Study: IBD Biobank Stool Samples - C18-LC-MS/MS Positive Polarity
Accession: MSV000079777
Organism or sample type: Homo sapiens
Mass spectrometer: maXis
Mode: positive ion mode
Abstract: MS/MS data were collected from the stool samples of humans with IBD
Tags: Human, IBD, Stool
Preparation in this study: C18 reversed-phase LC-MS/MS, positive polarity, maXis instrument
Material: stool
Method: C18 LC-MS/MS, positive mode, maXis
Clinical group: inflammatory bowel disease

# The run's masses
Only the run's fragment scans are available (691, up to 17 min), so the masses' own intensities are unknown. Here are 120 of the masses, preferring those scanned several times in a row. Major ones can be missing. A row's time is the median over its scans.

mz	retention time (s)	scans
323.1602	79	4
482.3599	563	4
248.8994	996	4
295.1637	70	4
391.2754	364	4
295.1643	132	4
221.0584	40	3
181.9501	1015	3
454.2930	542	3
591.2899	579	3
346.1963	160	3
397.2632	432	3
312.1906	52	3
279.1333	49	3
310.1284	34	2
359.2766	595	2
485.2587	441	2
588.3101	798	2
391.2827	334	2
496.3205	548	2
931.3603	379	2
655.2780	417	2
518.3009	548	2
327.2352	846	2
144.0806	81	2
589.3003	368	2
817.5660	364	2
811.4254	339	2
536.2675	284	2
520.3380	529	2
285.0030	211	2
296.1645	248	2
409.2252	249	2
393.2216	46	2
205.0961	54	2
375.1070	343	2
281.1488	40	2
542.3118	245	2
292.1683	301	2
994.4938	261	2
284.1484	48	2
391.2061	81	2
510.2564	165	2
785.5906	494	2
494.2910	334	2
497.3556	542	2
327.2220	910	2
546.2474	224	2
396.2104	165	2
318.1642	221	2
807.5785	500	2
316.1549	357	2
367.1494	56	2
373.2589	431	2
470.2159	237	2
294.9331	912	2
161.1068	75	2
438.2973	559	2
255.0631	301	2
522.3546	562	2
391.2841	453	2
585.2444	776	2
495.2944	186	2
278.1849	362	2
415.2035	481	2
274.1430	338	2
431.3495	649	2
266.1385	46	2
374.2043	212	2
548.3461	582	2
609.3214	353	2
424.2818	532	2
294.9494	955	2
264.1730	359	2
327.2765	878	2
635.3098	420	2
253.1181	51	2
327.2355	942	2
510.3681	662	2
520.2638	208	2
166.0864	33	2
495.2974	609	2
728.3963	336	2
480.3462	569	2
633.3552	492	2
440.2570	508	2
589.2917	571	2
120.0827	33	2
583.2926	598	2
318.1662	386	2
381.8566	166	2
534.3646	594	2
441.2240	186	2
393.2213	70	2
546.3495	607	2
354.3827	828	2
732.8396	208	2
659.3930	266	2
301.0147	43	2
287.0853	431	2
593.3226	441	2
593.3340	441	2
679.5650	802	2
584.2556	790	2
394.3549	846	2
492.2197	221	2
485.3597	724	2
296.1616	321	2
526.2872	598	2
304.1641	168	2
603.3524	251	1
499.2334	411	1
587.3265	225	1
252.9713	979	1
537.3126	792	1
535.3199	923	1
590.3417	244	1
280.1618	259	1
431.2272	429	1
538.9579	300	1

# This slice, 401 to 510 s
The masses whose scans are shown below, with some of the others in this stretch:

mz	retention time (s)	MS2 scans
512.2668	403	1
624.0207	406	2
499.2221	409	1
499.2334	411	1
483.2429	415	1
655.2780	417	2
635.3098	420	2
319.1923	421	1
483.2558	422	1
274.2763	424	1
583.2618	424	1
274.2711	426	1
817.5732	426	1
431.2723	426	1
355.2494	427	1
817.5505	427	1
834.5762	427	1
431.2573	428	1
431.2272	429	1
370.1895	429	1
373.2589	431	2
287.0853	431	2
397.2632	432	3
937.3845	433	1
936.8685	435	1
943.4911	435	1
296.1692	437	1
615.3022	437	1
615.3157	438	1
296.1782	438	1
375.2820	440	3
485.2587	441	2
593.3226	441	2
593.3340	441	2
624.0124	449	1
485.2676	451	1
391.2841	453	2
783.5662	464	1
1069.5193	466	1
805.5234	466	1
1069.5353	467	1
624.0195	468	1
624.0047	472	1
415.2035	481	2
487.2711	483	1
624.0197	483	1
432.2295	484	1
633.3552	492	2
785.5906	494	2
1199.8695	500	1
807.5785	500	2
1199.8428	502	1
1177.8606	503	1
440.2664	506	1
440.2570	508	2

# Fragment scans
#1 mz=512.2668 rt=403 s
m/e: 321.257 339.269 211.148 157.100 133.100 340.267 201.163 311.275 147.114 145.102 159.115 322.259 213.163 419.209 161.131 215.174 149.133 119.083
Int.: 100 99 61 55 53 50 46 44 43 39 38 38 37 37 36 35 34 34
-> Tentative composition C26H42NO7S+. Class: Steroids and steroid derivatives.
Fragment ions:
  419.209 C20H35O7S+ (loss of C6H7N)
  340.267 C20H38NOS+
  311.275 C20H39S+
  213.163 C16H21+
  211.148 C16H19+
  201.163 C15H21+
  161.131 C12H17+
  159.115 C12H15+
  157.100 C12H13+
  133.100 C10H13+
Structure candidates for C26H41NO7S [M+H]+, most likely first:
  CC(CCC(=O)NCC(=O)O)C1CCC2C3CC=C4CC(OS(=O)(=O)O)CCC4(C)C3CCC12C (0.13)
  other (0.87)

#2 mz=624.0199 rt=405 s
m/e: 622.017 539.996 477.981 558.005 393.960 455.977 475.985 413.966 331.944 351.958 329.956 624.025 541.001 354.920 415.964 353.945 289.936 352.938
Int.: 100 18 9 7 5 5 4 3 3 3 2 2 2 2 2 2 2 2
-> Likely inorganic or metal-containing ion.

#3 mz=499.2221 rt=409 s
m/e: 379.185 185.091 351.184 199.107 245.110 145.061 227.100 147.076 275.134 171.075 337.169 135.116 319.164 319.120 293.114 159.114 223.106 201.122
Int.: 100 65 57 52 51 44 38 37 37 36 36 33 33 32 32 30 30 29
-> Losses from the precursor: C6H10O5 to 337.169. By mass alone: 135.116 C10H15+. No formula scored well. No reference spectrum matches.

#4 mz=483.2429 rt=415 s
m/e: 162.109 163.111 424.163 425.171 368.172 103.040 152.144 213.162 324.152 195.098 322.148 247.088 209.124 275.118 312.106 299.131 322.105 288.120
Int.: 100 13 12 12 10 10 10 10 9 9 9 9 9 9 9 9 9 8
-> By mass alone: 152.144 C10H18N+. No formula scored well. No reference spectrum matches.

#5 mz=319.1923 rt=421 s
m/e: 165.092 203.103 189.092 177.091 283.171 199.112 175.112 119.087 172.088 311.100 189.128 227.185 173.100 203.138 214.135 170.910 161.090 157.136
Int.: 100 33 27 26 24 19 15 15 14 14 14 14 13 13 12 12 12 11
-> Losses from the precursor: 2 H2O to 283.171. No formula scored well. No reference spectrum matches.

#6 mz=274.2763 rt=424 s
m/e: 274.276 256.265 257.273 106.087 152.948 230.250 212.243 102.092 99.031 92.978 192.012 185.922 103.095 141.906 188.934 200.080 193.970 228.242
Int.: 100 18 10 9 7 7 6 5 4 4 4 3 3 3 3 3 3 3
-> Losses from the precursor: H2O to 256.265. No formula scored well. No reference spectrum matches.

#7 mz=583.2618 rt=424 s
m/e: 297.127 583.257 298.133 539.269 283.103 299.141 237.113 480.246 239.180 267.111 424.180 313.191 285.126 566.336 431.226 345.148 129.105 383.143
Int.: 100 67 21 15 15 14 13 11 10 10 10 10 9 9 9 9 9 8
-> Losses from the precursor: CO2 to 539.269. No formula scored well. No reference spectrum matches.

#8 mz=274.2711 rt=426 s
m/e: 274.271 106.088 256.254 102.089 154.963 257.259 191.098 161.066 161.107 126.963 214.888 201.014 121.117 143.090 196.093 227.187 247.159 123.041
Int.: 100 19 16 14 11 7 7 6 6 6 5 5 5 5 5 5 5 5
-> Tentative composition C16H36NO2+. This scan alone may not settle the call.

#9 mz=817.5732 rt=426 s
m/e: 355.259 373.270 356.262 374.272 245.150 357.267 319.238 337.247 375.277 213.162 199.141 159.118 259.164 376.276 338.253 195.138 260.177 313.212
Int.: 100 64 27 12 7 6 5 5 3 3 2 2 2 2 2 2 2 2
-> Tentative composition C48H81O10+.
Fragment ions:
  373.270 C24H37O3+
  355.259 C24H35O2+

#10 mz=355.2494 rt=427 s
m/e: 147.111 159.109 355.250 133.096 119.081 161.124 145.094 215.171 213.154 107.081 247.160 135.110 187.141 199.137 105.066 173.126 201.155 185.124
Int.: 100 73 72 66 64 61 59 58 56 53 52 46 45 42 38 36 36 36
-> By mass alone: 147.111 C6H15N2O2+, 133.096 C5H13N2O2+. No formula scored well. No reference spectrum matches.

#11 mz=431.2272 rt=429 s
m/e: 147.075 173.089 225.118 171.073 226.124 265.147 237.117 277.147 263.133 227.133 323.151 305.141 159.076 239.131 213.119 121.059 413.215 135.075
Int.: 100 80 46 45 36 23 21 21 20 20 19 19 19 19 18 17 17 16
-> Losses from the precursor: H2O to 413.215. By mass alone: 147.075 C5H11N2O3+. No formula scored well. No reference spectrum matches.

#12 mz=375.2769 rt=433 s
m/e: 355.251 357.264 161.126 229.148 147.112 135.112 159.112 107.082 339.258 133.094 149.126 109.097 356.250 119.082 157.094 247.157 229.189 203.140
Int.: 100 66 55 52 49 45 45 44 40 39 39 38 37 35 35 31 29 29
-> Losses from the precursor: H2O to 357.264. By mass alone: 149.126 C6H17N2O2+. No formula scored well. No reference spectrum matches.

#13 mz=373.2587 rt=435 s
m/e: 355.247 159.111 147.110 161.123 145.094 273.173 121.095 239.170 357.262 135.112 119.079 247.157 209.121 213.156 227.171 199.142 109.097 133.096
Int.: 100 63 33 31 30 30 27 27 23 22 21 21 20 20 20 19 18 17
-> Losses from the precursor: H2O to 355.247. By mass alone: 135.112 C5H15N2O2+. No formula scored well. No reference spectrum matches.

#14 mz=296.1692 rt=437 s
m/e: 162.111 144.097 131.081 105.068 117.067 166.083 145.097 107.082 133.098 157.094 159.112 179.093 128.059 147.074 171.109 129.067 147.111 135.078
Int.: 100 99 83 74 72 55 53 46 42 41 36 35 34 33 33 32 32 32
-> By mass alone: 147.111 C6H15N2O2+. No formula scored well. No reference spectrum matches.

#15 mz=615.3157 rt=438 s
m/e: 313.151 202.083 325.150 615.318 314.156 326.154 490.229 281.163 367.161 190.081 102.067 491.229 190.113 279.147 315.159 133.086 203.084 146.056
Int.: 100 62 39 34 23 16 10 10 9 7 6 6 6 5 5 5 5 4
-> Tentatively Urobilinogen, CCC1=C(C)C(Cc2[nH]c(Cc3[nH]c(CC4NC(=O)C(C)=C4CC)c(C)c3CCC(=O)O)c(CCC(=O)O)c2C)NC1=O (C33H44N4O6, [M+Na]+). Class: Tetrapyrroles and derivatives.
Fragment ions:
  615.318 precursor
  202.083 C10H13NNaO2+
  190.081 C6H12N3O4+
Structure candidates for C33H44N4O6 [M+Na]+, most likely first:
  Urobilinogen, CCC1=C(C)C(Cc2[nH]c(Cc3[nH]c(CC4NC(=O)C(C)=C4CC)c(C)c3CCC(=O)O)c(CCC(=O)O)c2C)NC1=O (0.53)
  CCC1=C(C)C(Cc2[nH]c(Cc3[nH]c(CC4NC(=O)C(CC)=C4C)c(C)c3CCC(=O)O)c(CCC(=O)O)c2C)NC1=O (0.16)
  other (0.31)

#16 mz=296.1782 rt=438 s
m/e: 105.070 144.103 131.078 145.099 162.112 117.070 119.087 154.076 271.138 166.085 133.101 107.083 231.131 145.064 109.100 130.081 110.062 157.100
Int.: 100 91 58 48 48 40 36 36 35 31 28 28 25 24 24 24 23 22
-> By mass alone: 133.101 C10H13+, 117.070 C9H9+, 105.070 C8H9+. No formula scored well. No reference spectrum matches.

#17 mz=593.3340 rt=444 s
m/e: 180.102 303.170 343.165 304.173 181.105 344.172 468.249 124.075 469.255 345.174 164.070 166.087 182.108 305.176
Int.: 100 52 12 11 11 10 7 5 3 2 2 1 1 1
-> Comes out with scan 15, and the two masses fit one molecule, C33H44N4O6, as [M+Na]+ there and [M+H]+ here. Tentatively Urobilinogen, CCC1=C(C)C(Cc2[nH]c(Cc3[nH]c(CC4NC(=O)C(C)=C4CC)c(C)c3CCC(=O)O)c(CCC(=O)O)c2C)NC1=O (C33H44N4O6, [M+H]+). Class: Tetrapyrroles and derivatives.
Fragment ions:
  344.172 C22H22N3O+
  303.170 C17H23N2O3+
  180.102 C10H14NO2+
  124.075 C7H10NO+
Structure candidates for C33H44N4O6 [M+H]+, most likely first:
  Urobilinogen, CCC1=C(C)C(Cc2[nH]c(Cc3[nH]c(CC4NC(=O)C(C)=C4CC)c(C)c3CCC(=O)O)c(CCC(=O)O)c2C)NC1=O (0.65)
  CCC1=C(C)C(Cc2[nH]c(Cc3[nH]c(CC4NC(=O)C(CC)=C4C)c(C)c3CCC(=O)O)c(CCC(=O)O)c2C)NC1=O (0.06)
  other (0.29)

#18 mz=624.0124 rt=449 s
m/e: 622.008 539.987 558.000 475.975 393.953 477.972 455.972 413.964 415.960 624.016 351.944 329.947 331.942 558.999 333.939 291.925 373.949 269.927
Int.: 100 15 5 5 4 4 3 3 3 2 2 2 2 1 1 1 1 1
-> Likely inorganic or metal-containing ion.

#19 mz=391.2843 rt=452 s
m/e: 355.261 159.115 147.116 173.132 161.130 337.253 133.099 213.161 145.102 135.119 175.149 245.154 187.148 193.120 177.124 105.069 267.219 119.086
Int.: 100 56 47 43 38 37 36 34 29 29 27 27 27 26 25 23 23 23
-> C24H39O4+; most likely C24H38O4 as [M+H]+. No structure assigned. Class: Steroids and steroid derivatives.
Fragment ions:
  355.261 C24H35O2+ (loss of 2 H2O)
  337.253 C24H33O+ (loss of 3 H2O)
  245.154 C16H21O2+
  213.161 C16H21+
  193.120 C12H17O2+
  187.148 C14H19+
  173.132 C13H17+
  161.130 C12H17+
  147.116 C11H15+
  145.102 C11H13+
  119.086 C9H11+
  105.069 C8H9+
Structure candidates, most likely first:
  CC(CCC(=O)O)C1CCC2C3CC(=O)C4CC(O)CCC4(C)C3CCC12C as [M+H]+ (0.16)
  3beta,7beta-Dihydroxychol-5-en-24-oic Acid, CC(CCC(=O)O)C1CCC2C3C(O)C=C4CC(O)CCC4(C)C3CCC12C as [M+H]+ (0.06)
  Muricholic acid, CC(CCC(=O)O)C1CCC2C3C(O)C(O)C4CC(O)CCC4(C)C3CCC12C as [M+H-H2O]+ (0.04)
  12alpha-hydroxy-3-oxo-5beta-cholan-24-oate, CC(CCC(=O)O)C1CCC2C3CCC4CC(=O)CCC4(C)C3CC(O)C12C as [M+H]+ (0.04)
  other (0.70)

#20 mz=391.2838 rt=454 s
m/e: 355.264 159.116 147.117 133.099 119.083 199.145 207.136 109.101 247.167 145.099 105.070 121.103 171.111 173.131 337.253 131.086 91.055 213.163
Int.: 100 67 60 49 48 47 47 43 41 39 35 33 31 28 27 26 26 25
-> The ion is C24H39O4+.

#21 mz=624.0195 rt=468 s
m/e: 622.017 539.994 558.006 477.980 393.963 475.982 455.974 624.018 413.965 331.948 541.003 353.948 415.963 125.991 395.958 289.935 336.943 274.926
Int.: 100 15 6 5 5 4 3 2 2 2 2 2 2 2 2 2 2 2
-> Likely inorganic or metal-containing ion.

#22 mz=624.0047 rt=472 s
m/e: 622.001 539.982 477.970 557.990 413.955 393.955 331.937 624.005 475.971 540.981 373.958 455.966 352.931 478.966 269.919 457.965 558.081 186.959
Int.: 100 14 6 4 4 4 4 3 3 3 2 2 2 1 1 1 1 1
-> Likely inorganic or metal-containing ion.

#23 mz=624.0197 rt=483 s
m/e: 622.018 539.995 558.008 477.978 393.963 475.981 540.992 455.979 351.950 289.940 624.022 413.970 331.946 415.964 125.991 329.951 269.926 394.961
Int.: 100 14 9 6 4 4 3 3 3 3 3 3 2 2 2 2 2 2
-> Likely inorganic or metal-containing ion.

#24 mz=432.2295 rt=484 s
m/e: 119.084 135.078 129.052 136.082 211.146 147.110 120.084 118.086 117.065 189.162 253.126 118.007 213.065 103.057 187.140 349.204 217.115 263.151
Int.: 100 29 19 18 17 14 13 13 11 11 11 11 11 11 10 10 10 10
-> By mass alone: 118.086 C5H12NO2+. No formula scored well. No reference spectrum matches.

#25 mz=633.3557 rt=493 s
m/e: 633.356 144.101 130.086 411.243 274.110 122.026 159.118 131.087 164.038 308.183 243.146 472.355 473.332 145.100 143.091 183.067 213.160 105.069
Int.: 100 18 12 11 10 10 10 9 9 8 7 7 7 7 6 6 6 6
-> By mass alone: 145.100 C11H13+, 105.069 C8H9+. No formula scored well. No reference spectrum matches.

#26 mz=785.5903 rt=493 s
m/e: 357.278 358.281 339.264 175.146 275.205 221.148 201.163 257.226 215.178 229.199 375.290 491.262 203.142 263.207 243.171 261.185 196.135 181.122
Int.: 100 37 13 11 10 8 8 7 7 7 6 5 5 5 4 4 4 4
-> The ion is C48H81O8+. Class: Steroids and steroid derivatives.
Fragment ions:
  491.262 C27H39O8+
  357.278 C24H37O2+
  339.264 C24H35O+
  261.185 C17H25O2+
  257.226 C19H29+
  243.171 C17H23O+
  215.178 C16H23+
  203.142 C14H19O+
  201.163 C15H21+
  181.122 C11H17O2+
  175.146 C13H19+

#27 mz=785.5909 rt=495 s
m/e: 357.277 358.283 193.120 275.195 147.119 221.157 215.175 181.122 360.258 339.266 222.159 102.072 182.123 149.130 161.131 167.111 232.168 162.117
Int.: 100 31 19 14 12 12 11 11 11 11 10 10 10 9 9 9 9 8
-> The ion is C48H81O8+.
Fragment ions:
  357.277 C24H37O2+
  339.266 C24H35O+
  193.120 C12H17O2+
  181.122 C11H17O2+
  161.131 C12H17+

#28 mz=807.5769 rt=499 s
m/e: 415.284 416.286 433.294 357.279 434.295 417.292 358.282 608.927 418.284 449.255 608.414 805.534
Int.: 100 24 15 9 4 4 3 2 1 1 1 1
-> The ion is C48H80NaO8+. Class: Steroids and steroid derivatives.
Fragment ions:
  433.294 C26H41O5+
  415.284 C26H39O4+
  357.279 C24H37O2+

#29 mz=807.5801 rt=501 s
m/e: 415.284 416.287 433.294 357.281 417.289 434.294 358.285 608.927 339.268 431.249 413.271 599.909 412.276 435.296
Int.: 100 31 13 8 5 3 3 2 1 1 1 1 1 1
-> The ion is C48H80NaO8+. Class: Steroids and steroid derivatives.
Fragment ions:
  433.294 C26H41O5+
  415.284 C26H39O4+

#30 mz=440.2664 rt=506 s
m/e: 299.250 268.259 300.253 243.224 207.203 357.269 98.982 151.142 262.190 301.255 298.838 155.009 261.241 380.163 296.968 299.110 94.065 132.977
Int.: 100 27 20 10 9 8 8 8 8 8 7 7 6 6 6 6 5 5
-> By mass alone: 94.065 C6H8N+. No formula scored well. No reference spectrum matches.

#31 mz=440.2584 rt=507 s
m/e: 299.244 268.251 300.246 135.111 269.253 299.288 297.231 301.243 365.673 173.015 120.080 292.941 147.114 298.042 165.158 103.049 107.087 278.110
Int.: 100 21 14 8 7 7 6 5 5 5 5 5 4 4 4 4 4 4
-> By mass alone: 135.111 C5H15N2O2+, 120.080 C8H10N+. No formula scored well. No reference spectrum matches.

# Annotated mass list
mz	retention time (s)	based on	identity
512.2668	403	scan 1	tentatively C26H42NO7S+
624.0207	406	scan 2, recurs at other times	probably an inorganic or metal-containing ion (perhaps background, or a peak's tail)
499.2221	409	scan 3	not assigned
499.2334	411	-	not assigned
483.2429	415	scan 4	not assigned
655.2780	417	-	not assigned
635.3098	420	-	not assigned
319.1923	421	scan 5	not assigned
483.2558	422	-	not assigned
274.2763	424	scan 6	not assigned
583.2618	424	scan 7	not assigned
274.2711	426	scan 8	tentatively C16H36NO2+
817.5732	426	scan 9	tentatively C48H81O10+
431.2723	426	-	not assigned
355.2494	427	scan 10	not assigned
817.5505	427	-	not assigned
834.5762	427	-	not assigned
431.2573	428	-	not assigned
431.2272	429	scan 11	not assigned
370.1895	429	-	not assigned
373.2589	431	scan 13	not assigned
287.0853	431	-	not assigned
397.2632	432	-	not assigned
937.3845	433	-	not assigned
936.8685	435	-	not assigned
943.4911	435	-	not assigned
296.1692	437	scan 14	not assigned
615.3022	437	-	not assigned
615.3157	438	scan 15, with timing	probably [M+Na]+ of the molecule that gives 593.3340 (tentatively Urobilinogen)
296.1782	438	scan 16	not assigned
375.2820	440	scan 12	not assigned
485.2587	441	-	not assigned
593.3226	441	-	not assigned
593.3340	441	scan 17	tentatively Urobilinogen, C33H44N4O6 [M+H]+
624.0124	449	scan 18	probably an inorganic or metal-containing ion
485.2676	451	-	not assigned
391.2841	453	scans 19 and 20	probably C24H38O4 [M+H]+
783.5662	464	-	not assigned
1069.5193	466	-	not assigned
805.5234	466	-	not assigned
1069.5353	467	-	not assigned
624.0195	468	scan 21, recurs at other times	probably an inorganic or metal-containing ion (perhaps background, or a peak's tail)
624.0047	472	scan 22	probably an inorganic or metal-containing ion
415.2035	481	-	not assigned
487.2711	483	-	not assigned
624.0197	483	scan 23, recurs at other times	probably an inorganic or metal-containing ion (perhaps background, or a peak's tail)
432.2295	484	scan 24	not assigned
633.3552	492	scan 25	not assigned
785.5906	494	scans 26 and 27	C48H81O8+
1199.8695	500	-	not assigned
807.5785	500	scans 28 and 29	C48H80NaO8+
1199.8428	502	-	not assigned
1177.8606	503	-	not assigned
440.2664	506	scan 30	not assigned
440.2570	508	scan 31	not assigned

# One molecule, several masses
- At 441 s, 2 masses probably come from one molecule, tentatively Urobilinogen (C33H44N4O6): 593.3340 [M+H]+ and 615.3157 [M+Na]+.